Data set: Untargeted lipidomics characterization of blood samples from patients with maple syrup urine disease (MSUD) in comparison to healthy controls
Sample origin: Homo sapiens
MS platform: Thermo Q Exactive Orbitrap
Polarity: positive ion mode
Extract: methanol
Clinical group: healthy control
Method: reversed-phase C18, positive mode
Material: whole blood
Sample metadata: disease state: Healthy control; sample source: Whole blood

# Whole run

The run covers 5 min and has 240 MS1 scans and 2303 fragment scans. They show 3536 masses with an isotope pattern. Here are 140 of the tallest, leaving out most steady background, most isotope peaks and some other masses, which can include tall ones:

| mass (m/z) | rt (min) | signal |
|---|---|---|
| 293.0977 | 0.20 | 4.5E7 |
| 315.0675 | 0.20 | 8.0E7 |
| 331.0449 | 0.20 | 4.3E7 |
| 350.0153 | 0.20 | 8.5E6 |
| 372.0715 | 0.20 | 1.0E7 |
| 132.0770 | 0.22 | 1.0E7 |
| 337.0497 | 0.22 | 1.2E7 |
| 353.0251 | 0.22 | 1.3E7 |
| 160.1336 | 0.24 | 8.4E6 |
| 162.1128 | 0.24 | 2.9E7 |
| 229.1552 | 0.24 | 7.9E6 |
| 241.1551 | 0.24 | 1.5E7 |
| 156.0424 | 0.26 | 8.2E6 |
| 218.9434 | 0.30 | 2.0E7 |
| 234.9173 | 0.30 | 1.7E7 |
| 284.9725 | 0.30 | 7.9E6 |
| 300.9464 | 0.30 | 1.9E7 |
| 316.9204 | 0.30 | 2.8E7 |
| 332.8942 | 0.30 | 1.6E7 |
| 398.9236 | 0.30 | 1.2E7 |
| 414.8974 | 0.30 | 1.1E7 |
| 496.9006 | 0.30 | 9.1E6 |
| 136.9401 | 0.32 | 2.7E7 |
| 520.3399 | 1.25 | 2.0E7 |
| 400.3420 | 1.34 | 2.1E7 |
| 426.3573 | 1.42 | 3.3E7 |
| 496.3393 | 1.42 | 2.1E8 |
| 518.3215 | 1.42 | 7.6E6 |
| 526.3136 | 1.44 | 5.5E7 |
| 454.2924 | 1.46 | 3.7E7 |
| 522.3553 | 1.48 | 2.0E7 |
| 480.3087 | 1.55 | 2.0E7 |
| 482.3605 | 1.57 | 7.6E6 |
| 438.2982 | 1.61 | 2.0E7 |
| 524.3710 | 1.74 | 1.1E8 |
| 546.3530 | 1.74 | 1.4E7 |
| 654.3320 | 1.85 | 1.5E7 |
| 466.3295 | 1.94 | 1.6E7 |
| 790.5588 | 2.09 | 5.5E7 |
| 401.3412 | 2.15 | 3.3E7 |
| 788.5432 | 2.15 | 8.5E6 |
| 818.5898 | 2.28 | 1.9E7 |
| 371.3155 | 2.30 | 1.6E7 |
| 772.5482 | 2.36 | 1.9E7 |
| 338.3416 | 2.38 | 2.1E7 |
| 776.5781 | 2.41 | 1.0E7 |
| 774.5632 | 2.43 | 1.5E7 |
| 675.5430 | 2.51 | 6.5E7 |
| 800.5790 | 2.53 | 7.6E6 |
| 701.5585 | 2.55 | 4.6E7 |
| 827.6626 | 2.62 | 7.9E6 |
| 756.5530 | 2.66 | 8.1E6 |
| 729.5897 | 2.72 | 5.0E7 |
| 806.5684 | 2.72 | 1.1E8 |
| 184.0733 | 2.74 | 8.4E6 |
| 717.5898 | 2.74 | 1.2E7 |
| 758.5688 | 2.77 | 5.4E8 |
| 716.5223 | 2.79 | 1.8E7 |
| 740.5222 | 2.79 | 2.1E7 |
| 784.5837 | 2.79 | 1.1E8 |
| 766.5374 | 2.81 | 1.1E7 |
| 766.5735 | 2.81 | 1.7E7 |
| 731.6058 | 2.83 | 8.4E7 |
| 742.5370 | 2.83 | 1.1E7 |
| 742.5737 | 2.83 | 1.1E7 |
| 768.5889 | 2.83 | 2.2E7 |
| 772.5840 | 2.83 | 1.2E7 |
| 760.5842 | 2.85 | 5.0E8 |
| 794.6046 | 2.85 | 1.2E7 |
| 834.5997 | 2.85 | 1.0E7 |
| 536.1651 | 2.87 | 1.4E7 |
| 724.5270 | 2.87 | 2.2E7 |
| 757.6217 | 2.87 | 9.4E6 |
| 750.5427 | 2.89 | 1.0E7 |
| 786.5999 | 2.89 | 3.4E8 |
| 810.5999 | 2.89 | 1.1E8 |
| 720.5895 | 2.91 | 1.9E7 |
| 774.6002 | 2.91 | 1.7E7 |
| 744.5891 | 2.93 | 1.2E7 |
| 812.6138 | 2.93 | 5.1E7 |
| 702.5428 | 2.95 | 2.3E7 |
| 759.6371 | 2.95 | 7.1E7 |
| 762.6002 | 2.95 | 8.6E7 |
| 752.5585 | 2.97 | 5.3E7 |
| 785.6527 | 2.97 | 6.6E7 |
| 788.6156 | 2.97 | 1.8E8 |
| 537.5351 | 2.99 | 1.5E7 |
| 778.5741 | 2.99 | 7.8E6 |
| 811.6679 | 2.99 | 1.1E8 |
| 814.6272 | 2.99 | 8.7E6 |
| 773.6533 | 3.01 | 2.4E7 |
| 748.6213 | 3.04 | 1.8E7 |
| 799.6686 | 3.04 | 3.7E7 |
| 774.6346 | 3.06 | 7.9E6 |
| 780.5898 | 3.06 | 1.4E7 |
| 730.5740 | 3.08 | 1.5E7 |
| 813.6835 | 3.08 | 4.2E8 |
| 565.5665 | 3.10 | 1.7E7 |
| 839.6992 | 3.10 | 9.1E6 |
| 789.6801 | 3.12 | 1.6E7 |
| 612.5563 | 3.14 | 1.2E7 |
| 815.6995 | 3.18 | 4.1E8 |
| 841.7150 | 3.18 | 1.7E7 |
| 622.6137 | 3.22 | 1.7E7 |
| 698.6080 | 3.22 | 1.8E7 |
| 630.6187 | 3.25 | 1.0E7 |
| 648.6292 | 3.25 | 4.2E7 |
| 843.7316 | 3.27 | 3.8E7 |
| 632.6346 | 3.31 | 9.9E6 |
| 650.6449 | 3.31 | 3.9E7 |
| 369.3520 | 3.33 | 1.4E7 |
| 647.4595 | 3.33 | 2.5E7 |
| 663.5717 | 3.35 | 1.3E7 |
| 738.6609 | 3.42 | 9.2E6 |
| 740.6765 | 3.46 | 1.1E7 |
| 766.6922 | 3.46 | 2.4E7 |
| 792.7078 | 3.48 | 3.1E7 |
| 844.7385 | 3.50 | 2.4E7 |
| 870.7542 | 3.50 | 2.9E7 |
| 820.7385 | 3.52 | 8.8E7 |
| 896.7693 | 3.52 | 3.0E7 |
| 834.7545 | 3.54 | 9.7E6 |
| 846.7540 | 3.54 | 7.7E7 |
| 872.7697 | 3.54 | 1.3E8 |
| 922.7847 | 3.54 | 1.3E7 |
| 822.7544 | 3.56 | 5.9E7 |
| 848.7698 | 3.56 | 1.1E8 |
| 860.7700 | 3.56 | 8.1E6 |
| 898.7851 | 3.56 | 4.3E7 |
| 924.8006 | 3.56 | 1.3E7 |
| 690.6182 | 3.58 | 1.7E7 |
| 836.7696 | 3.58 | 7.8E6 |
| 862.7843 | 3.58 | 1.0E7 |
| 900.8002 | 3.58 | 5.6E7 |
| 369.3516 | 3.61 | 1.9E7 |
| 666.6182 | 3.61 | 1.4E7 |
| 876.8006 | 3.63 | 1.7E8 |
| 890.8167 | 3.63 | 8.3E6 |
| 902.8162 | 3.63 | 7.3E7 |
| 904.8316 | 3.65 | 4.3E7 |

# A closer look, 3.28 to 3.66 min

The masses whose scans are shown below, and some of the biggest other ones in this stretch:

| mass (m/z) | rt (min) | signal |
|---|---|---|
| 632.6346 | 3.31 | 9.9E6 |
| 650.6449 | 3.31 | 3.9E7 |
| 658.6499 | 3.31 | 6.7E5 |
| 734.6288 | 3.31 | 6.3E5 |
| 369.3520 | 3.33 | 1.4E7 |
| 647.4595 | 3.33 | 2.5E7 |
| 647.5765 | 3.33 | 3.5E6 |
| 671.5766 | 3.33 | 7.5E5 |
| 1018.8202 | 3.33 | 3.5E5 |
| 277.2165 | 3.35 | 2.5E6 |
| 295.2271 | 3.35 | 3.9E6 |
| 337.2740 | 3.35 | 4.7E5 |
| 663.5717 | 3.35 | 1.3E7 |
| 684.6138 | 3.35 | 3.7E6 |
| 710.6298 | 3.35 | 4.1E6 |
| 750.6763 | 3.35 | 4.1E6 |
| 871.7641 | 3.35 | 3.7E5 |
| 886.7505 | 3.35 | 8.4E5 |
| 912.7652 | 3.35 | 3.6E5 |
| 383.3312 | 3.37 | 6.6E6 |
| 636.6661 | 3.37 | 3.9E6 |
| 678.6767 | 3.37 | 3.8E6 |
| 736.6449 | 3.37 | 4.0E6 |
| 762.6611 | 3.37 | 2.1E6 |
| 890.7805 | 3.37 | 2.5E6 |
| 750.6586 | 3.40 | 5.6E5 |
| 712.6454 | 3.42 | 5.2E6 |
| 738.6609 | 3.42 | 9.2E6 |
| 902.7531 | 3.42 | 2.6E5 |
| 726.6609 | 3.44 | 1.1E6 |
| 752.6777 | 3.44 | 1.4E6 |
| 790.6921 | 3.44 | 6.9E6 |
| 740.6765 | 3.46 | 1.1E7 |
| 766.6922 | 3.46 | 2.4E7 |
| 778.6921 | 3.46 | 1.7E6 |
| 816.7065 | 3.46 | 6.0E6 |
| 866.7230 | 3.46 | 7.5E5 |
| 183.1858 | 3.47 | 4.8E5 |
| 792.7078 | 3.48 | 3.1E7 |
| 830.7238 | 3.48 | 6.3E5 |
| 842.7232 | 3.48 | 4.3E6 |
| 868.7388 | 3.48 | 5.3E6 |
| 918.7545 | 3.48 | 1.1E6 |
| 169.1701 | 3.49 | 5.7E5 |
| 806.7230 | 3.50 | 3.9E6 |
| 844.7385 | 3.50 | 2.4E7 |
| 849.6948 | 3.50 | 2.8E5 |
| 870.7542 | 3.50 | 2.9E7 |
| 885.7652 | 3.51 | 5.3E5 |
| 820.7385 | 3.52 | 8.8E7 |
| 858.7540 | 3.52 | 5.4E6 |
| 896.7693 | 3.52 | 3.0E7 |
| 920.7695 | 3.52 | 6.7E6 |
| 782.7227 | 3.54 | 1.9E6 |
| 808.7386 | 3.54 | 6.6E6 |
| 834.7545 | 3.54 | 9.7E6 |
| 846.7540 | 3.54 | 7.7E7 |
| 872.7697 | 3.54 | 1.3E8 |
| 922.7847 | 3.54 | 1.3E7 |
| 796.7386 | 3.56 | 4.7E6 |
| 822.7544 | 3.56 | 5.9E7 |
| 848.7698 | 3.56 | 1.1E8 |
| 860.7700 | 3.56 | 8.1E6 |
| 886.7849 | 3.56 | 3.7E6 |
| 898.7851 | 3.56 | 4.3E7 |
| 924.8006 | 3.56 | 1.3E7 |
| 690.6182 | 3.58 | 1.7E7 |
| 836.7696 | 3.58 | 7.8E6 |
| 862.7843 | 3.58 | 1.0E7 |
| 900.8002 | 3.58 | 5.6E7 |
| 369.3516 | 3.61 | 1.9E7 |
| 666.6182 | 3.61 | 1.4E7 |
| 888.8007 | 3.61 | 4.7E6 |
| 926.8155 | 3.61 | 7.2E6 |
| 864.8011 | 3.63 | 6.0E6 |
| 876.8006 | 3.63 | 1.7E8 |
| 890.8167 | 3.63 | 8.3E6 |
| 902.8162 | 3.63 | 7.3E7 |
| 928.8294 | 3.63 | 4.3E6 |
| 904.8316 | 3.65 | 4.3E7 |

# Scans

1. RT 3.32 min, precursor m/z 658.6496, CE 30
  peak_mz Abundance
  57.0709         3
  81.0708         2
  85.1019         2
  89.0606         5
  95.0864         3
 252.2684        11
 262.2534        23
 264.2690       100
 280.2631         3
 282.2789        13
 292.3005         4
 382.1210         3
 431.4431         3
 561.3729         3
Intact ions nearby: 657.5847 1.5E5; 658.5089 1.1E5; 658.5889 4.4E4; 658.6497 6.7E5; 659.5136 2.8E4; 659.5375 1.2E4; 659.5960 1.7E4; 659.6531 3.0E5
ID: Level 3: Cer 18:1;O2/26:1 | C44H85NO3 | [M+H-H2O]+.
Peak assignments:
- 292.3005: C20H38N+
- 262.2534: C18H32N+

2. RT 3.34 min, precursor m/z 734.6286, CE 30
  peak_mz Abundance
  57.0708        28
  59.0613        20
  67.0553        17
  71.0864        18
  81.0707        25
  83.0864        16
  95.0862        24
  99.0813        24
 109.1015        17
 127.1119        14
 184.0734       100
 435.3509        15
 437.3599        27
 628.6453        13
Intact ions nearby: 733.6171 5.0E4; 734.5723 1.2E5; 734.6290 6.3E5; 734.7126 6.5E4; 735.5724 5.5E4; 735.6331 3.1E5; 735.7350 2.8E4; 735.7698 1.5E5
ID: No confident match or formula.

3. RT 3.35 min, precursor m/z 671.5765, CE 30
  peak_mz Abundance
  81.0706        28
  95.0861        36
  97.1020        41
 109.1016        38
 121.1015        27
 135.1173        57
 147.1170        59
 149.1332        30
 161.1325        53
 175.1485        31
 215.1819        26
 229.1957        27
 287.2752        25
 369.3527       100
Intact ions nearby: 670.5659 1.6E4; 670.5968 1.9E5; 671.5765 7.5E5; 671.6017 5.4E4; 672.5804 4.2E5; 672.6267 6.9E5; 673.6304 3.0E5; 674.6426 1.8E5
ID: Ion formula C42H80KO3+; adduct and structure open. This ion alone may not settle the call.
Peak assignments:
- 369.3527: C27H45+
- 287.2752: C21H35+
- 229.1957: C17H25+
- 215.1819: C16H23+
- 175.1485: C13H19+
- 149.1332: C11H17+
- 147.1170: C11H15+
- 135.1173: C10H15+
- 121.1015: C9H13+
- 109.1016: C8H13+
- 97.1020: C7H13+
- 95.0861: C7H11+
- 81.0706: C6H9+

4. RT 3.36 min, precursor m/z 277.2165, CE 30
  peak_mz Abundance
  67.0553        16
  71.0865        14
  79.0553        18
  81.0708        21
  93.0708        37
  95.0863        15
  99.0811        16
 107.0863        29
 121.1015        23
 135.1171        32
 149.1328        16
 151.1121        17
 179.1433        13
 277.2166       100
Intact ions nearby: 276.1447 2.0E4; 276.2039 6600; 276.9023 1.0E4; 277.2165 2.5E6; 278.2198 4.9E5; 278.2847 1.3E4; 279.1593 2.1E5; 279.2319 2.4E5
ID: Ion formula C18H29O2+; adduct and structure open.
Peak assignments:
- 277.2166: C18H29O2+ precursor
- 179.1433: C12H19O+ loss of C6H10O
- 151.1121: C10H15O+
- 149.1328: C11H17+
- 135.1171: C10H15+
- 121.1015: C9H13+
- 107.0863: C8H11+
- 99.0811: C6H11O+
- 95.0863: C7H11+
- 93.0708: C7H9+
- 81.0708: C6H9+
- 79.0553: C6H7+
- 71.0865: C5H11+
- 67.0553: C5H7+

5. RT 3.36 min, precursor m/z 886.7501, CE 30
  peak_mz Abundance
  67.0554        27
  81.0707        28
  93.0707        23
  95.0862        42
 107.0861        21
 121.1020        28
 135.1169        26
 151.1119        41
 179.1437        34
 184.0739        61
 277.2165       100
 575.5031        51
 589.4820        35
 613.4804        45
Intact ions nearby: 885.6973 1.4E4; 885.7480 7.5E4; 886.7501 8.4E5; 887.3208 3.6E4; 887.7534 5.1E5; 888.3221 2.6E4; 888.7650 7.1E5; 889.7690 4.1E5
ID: Unassigned.

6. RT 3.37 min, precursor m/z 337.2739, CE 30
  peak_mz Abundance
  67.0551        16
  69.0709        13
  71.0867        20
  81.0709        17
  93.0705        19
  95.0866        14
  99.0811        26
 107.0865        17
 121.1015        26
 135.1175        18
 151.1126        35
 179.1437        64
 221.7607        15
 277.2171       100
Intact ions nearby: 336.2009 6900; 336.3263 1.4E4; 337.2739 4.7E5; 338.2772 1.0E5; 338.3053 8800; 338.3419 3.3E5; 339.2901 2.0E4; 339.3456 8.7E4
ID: Ion formula C21H37O3+; adduct and structure open. May be an in-source fragment.
Peak assignments:
- 277.2171: C18H29O2+ loss of C3H8O
- 179.1437: C12H19O+
- 151.1126: C10H15O+
- 135.1175: C10H15+
- 121.1015: C9H13+
- 107.0865: C8H11+
- 99.0811: C6H11O+
- 95.0866: C7H11+
- 93.0705: C7H9+
- 81.0709: C6H9+
- 71.0867: C5H11+
- 69.0709: C5H9+
- 67.0551: C5H7+

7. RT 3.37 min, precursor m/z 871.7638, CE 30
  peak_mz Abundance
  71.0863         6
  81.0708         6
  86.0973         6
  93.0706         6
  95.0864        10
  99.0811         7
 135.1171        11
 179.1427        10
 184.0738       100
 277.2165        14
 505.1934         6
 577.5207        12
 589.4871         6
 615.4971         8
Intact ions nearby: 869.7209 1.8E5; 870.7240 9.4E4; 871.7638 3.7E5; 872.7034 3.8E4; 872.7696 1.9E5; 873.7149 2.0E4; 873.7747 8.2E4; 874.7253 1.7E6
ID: [M+H]+ of SM 46:1;O2, C51H103N2O6P (rule-based lipid annotation). Sum composition; the individual chains are not resolved.
Peak assignments:
- 184.0738: C5H15NO4P+
- 135.1171: C10H15+
- 99.0811: C6H11O+
- 95.0864: C7H11+
- 93.0706: C7H9+
- 86.0973: C5H12N+
- 81.0708: C6H9+
- 71.0863: C5H11+

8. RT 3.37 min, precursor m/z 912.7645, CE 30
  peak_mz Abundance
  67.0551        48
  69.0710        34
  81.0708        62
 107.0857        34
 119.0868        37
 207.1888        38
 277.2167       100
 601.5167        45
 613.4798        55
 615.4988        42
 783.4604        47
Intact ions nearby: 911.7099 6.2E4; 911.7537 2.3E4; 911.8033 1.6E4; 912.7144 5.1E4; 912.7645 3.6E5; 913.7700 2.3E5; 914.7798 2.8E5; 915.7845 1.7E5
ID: Tentative composition C57H102NO7+.
Chance of each structure for C57H98O7 [M+NH4]+:
- CCCCCCCCC=CCCCCCCCCCCCC(=O)OCC1OC(OC2CCC3(C)C(=CCC4C3CCC3(C)C(C(C)C=CC(CC)C(C)C)CCC43)C2)C(O)C(O)C1O (12%)
- CCCCCCCC=CCC=CCCCCCCCCCCCC(=O)OCC1OC(OC2CCC3(C)C(=CCC4C3CCC3(C)C(C(C)CCCC(C)C)CCC43)C2)C(O)C(O)C1O (4%)
- not listed (84%)
Peak assignments:
- 277.2167: C18H29O2+
- 119.0868: C9H11+
- 107.0857: C8H11+
- 81.0708: C6H9+
- 69.0710: C5H9+
- 67.0551: C5H7+

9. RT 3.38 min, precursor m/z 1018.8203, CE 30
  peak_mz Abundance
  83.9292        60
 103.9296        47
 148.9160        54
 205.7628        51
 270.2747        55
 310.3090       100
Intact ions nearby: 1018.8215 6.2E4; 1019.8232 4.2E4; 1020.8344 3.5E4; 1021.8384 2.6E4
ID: Tentative composition C63H113KNO6+. This ion alone may not settle the call. Much of the strong signal is not assigned to this ion.

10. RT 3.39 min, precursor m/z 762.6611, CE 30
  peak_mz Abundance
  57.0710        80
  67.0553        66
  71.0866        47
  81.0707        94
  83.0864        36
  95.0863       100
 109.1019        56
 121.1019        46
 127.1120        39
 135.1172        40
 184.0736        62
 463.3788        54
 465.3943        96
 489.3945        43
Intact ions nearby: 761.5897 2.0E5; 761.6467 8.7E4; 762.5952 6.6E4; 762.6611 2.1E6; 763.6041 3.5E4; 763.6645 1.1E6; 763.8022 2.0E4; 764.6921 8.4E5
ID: Lipid: TG 44:3 (C47H84O6, [M+NH4]+).
Peak assignments:
- 135.1172: C10H15+
- 127.1120: C8H15O+
- 121.1019: C9H13+
- 109.1019: C8H13+
- 95.0863: C7H11+
- 83.0864: C6H11+
- 81.0707: C6H9+
- 71.0866: C5H11+
- 67.0553: C5H7+
- 57.0710: C4H9+

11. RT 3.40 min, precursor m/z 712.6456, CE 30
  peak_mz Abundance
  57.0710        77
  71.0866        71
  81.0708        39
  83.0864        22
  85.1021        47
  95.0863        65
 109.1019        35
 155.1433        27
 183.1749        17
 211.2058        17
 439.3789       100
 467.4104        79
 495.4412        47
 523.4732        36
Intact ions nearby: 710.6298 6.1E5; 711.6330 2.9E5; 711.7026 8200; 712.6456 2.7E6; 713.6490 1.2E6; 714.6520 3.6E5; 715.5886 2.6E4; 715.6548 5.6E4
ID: triacylglycerol; TG 40:0; C43H82O6; [M+NH4]+.
Peak assignments:
- 523.4732: C33H63O4+
- 467.4104: C29H55O4+
- 183.1749: C12H23O+
- 155.1433: C10H19O+
- 109.1019: C8H13+
- 95.0863: C7H11+
- 85.1021: C6H13+
- 83.0864: C6H11+
- 81.0708: C6H9+
- 71.0866: C5H11+
- 57.0710: C4H9+

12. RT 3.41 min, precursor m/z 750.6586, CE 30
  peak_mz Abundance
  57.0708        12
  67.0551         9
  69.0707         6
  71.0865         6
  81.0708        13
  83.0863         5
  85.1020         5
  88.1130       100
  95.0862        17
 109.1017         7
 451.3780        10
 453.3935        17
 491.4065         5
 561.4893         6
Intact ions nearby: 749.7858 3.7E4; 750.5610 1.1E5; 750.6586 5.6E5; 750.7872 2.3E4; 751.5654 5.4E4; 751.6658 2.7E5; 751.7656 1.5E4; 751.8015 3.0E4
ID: Ion formula C46H88NO6+; adduct and structure open.
Peak assignments:
- 561.4893: C36H65O4+
- 109.1017: C8H13+
- 95.0862: C7H11+
- 85.1020: C6H13+
- 83.0863: C6H11+
- 81.0708: C6H9+
- 71.0865: C5H11+
- 69.0707: C5H9+
- 67.0551: C5H7+
- 57.0708: C4H9+

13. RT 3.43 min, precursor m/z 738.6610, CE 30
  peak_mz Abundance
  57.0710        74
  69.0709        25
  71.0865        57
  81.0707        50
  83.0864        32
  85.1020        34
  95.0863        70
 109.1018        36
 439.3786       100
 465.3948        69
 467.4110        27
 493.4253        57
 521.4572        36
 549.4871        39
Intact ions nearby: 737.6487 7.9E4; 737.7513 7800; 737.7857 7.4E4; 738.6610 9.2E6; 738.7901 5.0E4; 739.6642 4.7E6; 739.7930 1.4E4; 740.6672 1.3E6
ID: Level 3: TG 42:1 | C45H84O6 | [M+NH4]+.
Peak assignments:
- 467.4110: C29H55O4+
- 465.3948: C29H53O4+
- 109.1018: C8H13+
- 95.0863: C7H11+
- 85.1020: C6H13+
- 83.0864: C6H11+
- 81.0707: C6H9+
- 71.0865: C5H11+
- 69.0709: C5H9+
- 57.0710: C4H9+

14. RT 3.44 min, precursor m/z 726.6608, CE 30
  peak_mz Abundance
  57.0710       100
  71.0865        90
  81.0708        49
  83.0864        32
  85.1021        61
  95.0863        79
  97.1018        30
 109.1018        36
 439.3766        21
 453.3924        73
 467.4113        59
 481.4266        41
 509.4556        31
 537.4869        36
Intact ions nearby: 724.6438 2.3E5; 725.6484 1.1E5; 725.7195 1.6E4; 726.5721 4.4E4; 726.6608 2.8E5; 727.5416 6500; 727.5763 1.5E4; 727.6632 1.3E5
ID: [M+NH4]+ of TG 41:0, C44H84O6 (rule-based lipid annotation).
Peak assignments:
- 481.4266: C30H57O4+
- 467.4113: C29H55O4+
- 109.1018: C8H13+
- 97.1018: C7H13+
- 95.0863: C7H11+
- 85.1021: C6H13+
- 83.0864: C6H11+
- 81.0708: C6H9+
- 71.0865: C5H11+
- 57.0710: C4H9+

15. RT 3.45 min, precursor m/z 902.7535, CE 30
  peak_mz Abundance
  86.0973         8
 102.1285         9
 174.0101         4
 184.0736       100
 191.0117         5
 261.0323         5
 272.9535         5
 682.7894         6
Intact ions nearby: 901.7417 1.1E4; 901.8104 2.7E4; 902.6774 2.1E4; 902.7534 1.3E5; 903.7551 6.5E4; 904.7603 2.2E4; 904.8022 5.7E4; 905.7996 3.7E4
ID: Level 3: PC 44:0 | C52H104NO8P | [M+H]+.
Peak assignments:
- 191.0117: C6H8O5P+
- 184.0736: C5H15NO4P+
- 102.1285: C6H16N+
- 86.0973: C5H12N+

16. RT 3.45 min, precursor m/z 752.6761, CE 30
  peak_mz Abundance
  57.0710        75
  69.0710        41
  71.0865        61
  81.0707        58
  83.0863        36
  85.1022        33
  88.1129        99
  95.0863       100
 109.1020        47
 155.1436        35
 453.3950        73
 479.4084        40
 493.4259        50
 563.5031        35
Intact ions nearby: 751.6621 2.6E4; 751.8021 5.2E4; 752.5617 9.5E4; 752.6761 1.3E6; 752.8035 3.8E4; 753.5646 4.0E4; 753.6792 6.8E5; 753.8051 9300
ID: Ion formula C46H90NO6+; adduct and structure open.
Peak assignments:
- 453.3950: C28H53O4+
- 155.1436: C10H19O+
- 109.1020: C8H13+
- 95.0863: C7H11+
- 85.1022: C6H13+
- 83.0863: C6H11+
- 81.0707: C6H9+
- 71.0865: C5H11+
- 69.0710: C5H9+
- 57.0710: C4H9+

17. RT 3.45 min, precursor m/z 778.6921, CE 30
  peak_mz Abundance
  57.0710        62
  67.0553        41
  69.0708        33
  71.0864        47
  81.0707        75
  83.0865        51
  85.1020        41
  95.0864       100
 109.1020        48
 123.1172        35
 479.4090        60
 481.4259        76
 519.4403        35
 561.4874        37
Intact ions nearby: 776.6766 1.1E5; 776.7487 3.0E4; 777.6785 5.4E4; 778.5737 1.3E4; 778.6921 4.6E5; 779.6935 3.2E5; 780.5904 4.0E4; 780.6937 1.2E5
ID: [M+NH4]+ of TG 45:2, C48H88O6 (rule-based lipid annotation).
Peak assignments:
- 123.1172: C9H15+
- 109.1020: C8H13+
- 95.0864: C7H11+
- 85.1020: C6H13+
- 83.0865: C6H11+
- 81.0707: C6H9+
- 71.0864: C5H11+
- 69.0708: C5H9+
- 67.0553: C5H7+
- 57.0710: C4H9+

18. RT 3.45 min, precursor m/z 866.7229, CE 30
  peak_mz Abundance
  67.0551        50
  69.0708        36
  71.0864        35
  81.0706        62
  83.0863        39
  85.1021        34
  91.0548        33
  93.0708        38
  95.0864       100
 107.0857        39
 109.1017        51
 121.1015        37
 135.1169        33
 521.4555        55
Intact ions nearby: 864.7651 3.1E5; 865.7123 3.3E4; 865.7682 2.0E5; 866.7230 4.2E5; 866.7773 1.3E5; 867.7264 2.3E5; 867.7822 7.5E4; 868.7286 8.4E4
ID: C55H96NO6+; most likely C55H92O6 as [M+NH4]+. No structure assigned.
Peak assignments:
- 135.1169: C10H15+
- 121.1015: C9H13+
- 109.1017: C8H13+
- 107.0857: C8H11+
- 95.0864: C7H11+
- 93.0708: C7H9+
- 91.0548: C7H7+
- 85.1021: C6H13+
- 83.0863: C6H11+
- 81.0706: C6H9+
- 71.0864: C5H11+
- 69.0708: C5H9+
- 67.0551: C5H7+

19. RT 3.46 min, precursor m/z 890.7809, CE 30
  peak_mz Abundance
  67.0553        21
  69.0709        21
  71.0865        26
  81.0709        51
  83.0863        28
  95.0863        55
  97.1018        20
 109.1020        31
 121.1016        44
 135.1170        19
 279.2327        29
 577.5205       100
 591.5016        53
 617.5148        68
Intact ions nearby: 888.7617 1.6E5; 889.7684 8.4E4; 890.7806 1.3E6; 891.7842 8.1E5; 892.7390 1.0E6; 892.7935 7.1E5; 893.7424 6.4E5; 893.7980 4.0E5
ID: C55H104NO7+; most likely C55H100O7 as [M+NH4]+. No structure assigned. Class: Glycerolipids.
Peak assignments:
- 591.5016: C37H67O5+
- 577.5205: C37H69O4+
- 279.2327: C18H31O2+
- 135.1170: C10H15+
- 121.1016: C9H13+
- 109.1020: C8H13+
- 97.1018: C7H13+
- 95.0863: C7H11+
- 83.0863: C6H11+
- 81.0709: C6H9+
- 71.0865: C5H11+
- 69.0709: C5H9+
- 67.0553: C5H7+

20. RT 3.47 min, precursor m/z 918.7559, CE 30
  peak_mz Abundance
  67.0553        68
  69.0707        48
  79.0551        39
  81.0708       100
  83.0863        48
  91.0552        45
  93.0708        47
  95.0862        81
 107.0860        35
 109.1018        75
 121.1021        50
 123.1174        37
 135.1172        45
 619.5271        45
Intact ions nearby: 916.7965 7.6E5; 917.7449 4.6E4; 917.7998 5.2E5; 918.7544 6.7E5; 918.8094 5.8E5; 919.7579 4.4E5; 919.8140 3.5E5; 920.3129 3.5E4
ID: Tentative composition C59H100NO6+.
Peak assignments:
- 135.1172: C10H15+
- 123.1174: C9H15+
- 121.1021: C9H13+
- 109.1018: C8H13+
- 107.0860: C8H11+
- 95.0862: C7H11+
- 93.0708: C7H9+
- 91.0552: C7H7+
- 83.0863: C6H11+
- 81.0708: C6H9+
- 79.0551: C6H7+
- 69.0707: C5H9+
- 67.0553: C5H7+

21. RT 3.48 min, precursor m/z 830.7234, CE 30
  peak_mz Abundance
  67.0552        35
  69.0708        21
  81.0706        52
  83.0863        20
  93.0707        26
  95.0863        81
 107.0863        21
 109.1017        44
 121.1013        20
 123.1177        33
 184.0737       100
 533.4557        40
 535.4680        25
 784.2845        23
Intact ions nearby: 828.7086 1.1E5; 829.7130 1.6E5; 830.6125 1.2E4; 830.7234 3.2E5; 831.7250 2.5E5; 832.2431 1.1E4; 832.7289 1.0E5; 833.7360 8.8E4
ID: Unassigned.

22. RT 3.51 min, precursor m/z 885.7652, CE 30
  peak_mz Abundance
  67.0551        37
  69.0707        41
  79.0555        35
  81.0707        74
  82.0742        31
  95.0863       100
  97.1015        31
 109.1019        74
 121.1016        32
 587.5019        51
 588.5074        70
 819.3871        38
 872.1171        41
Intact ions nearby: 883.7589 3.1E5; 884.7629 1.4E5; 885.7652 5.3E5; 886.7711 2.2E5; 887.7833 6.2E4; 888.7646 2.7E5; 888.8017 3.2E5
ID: Ion formula C55H101N2O6+; adduct and structure open. This ion alone may not settle the call.
Peak assignments:
- 587.5019: C33H67N2O6+
- 121.1016: C9H13+
- 109.1019: C8H13+
- 97.1015: C7H13+
- 95.0863: C7H11+
- 81.0707: C6H9+
- 79.0555: C6H7+
- 69.0707: C5H9+
- 67.0551: C5H7+

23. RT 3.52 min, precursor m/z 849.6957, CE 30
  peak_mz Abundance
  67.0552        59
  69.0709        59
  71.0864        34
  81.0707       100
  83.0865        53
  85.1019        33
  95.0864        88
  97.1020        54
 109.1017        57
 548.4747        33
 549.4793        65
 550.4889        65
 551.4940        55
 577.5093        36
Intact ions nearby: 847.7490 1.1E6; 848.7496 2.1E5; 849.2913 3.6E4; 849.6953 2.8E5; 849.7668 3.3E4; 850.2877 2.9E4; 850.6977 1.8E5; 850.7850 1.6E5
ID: No confident match or formula.

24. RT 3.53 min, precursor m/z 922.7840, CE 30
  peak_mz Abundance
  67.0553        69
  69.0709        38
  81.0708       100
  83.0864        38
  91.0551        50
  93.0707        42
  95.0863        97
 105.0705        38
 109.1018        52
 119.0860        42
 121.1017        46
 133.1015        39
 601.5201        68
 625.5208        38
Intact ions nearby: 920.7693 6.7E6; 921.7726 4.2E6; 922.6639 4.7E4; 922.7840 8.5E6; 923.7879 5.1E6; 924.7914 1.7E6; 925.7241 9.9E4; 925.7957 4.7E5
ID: [M+NH4]+ of TG 56:7, C59H100O6 (rule-based lipid annotation).
Peak assignments:
- 625.5208: C41H69O4+
- 133.1015: C10H13+
- 121.1017: C9H13+
- 119.0860: C9H11+
- 109.1018: C8H13+
- 105.0705: C8H9+
- 95.0863: C7H11+
- 93.0707: C7H9+
- 91.0551: C7H7+
- 83.0864: C6H11+
- 81.0708: C6H9+
- 69.0709: C5H9+
- 67.0553: C5H7+

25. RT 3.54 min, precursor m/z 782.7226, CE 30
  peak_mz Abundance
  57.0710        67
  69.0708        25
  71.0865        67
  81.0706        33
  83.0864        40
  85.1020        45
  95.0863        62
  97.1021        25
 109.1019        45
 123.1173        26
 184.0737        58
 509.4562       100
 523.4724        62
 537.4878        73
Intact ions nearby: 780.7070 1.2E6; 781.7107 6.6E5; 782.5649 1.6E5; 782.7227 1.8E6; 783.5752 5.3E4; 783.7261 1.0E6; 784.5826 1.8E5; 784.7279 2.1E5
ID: [M+NH4]+ of TG 45:0, C48H92O6 (rule-based lipid annotation).
Peak assignments:
- 123.1173: C9H15+
- 109.1019: C8H13+
- 97.1021: C7H13+
- 95.0863: C7H11+
- 85.1020: C6H13+
- 83.0864: C6H11+
- 81.0706: C6H9+
- 71.0865: C5H11+
- 69.0708: C5H9+
- 57.0710: C4H9+

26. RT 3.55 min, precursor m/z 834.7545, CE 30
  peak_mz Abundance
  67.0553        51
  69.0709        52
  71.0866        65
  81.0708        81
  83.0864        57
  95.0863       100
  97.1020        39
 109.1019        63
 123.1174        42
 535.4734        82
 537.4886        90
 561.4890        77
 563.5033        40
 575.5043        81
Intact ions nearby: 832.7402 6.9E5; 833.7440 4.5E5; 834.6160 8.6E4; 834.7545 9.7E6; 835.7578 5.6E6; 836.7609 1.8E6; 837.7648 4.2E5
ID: Level 3: TG 49:2 | C52H96O6 | [M+NH4]+.
Peak assignments:
- 561.4890: C36H65O4+
- 535.4734: C34H63O4+
- 123.1174: C9H15+
- 109.1019: C8H13+
- 97.1020: C7H13+
- 95.0863: C7H11+
- 83.0864: C6H11+
- 81.0708: C6H9+
- 71.0866: C5H11+
- 69.0709: C5H9+
- 67.0553: C5H7+

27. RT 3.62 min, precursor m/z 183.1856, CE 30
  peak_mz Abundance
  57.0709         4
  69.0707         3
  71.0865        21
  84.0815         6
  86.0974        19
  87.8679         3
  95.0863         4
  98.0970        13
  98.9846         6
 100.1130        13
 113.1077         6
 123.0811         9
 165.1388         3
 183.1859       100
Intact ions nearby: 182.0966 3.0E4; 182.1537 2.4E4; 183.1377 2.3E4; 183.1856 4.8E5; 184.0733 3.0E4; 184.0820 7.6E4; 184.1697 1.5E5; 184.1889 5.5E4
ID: Ion formula C11H23N2+; adduct and structure open.
Chance of each structure for C11H22N2 [M+H]+:
- N,N'-dipentylmethanediimine, CCCCCN=C=NCCCCC (10%)
- not listed (90%)
Peak assignments:
- 183.1859: C11H23N2+ precursor
- 113.1077: C6H13N2+ loss of C5H10
- 100.1130: C6H14N+ loss of C5H9N
- 98.0970: C6H12N+ loss of C5H11N
- 95.0863: C7H11+ loss of C4H12N2
- 86.0974: C5H12N+ loss of C6H11N
- 84.0815: C5H10N+ loss of C6H13N
- 71.0865: C5H11+
- 69.0707: C5H9+
- 57.0709: C4H9+

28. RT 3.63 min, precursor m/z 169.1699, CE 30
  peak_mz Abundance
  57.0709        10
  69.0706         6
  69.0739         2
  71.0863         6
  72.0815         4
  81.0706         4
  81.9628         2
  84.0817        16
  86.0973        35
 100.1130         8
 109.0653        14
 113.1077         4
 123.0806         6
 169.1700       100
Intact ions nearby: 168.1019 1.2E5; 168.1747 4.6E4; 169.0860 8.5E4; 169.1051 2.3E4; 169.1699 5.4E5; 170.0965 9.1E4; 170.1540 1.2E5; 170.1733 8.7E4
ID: C10H21N2+; most likely C10H20N2 as [M+H]+. No structure assigned.
Peak assignments:
- 169.1700: C10H21N2+ precursor
- 113.1077: C6H13N2+ loss of C4H8
- 100.1130: C6H14N+ loss of C4H7N
- 86.0973: C5H12N+ loss of C5H9N
- 84.0817: C5H10N+ loss of C5H11N
- 81.0706: C6H9+ loss of C4H12N2
- 72.0815: C4H10N+ loss of C6H11N
- 71.0863: C5H11+ loss of C5H10N2
- 69.0706: C5H9+
- 57.0709: C4H9+

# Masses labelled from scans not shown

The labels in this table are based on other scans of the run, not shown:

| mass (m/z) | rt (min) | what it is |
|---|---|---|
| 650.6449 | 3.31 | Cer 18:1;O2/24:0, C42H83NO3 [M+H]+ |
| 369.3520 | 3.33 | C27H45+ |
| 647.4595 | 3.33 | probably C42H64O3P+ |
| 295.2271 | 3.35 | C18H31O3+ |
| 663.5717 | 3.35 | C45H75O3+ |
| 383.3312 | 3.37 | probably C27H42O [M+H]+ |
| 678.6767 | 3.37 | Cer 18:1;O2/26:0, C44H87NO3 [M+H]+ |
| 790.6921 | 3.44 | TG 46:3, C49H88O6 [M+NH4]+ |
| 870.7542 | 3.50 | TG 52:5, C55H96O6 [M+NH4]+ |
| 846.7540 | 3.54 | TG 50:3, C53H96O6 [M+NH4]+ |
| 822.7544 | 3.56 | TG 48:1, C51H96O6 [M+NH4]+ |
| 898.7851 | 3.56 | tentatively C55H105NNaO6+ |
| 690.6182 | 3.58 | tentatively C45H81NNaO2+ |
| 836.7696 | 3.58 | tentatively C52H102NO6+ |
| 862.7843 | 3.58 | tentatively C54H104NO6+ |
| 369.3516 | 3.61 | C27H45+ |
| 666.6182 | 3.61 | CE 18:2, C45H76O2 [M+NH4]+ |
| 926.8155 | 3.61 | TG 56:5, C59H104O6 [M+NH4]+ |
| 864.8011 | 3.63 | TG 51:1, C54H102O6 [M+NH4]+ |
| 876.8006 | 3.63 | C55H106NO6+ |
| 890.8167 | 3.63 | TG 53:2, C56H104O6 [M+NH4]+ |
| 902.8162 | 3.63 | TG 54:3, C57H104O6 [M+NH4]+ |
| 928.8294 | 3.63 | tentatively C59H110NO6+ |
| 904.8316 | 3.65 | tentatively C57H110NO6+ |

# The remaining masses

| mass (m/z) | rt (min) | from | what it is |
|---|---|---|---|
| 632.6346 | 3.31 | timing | probably [M+H-H2O]+ of the molecule that gives 650.6449 (Cer 18:1;O2/24:0) |
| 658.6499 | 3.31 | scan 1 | Cer 18:1;O2/26:1, C44H85NO3 [M+H-H2O]+ |
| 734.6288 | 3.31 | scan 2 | no label |
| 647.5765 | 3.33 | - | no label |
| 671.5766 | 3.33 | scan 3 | probably C42H80KO3+ |
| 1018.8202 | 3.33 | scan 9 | tentatively C63H113KNO6+ (the spectrum may be mixed) |
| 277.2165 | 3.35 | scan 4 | C18H29O2+ |
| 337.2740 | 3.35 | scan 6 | C21H37O3+ |
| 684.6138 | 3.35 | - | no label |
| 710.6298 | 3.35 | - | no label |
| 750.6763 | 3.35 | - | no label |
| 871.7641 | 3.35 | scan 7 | SM 46:1;O2, C51H103N2O6P [M+H]+ |
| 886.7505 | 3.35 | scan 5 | no label |
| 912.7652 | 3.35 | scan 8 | tentatively C57H102NO7+ |
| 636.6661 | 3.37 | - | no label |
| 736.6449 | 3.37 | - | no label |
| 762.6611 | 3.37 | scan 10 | TG 44:3, C47H84O6 [M+NH4]+ |
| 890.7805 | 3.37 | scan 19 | probably C55H100O7 [M+NH4]+ |
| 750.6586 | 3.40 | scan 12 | C46H88NO6+ |
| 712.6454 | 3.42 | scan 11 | TG 40:0, C43H82O6 [M+NH4]+ |
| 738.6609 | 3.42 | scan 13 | TG 42:1, C45H84O6 [M+NH4]+ |
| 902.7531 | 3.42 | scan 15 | PC 44:0, C52H104NO8P [M+H]+ |
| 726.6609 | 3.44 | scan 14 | TG 41:0, C44H84O6 [M+NH4]+ |
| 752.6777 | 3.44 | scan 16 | C46H90NO6+ |
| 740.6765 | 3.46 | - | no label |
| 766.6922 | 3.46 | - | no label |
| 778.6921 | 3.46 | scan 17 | TG 45:2, C48H88O6 [M+NH4]+ |
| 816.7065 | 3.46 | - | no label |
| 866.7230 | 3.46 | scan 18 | probably C55H92O6 [M+NH4]+ |
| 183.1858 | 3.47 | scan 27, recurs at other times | C11H23N2+ (perhaps background, or a peak's tail) |
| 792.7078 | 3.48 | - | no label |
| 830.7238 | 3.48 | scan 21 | no label |
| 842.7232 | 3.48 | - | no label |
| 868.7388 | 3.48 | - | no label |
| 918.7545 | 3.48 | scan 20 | tentatively C59H100NO6+ |
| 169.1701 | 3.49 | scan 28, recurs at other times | probably C10H20N2 [M+H]+ (perhaps background, or a peak's tail) |
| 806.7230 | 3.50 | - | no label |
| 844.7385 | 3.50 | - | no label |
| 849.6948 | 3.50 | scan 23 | no label |
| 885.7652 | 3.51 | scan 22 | probably C55H101N2O6+ |
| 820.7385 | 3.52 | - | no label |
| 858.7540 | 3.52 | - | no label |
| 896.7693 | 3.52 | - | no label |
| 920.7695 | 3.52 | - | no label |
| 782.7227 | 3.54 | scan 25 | TG 45:0, C48H92O6 [M+NH4]+ |
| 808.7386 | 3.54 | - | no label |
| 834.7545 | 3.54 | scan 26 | TG 49:2, C52H96O6 [M+NH4]+ |
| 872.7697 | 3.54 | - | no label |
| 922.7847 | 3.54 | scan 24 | TG 56:7, C59H100O6 [M+NH4]+ |
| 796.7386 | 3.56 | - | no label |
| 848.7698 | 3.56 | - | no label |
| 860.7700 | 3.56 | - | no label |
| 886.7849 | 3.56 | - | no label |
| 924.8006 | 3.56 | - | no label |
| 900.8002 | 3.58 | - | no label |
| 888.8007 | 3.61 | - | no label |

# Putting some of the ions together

- At 3.31 min, 2 masses probably come from one molecule, Cer 18:1;O2/24:0 (C42H83NO3): 650.6449 [M+H]+ and 632.6346 [M+H-H2O]+.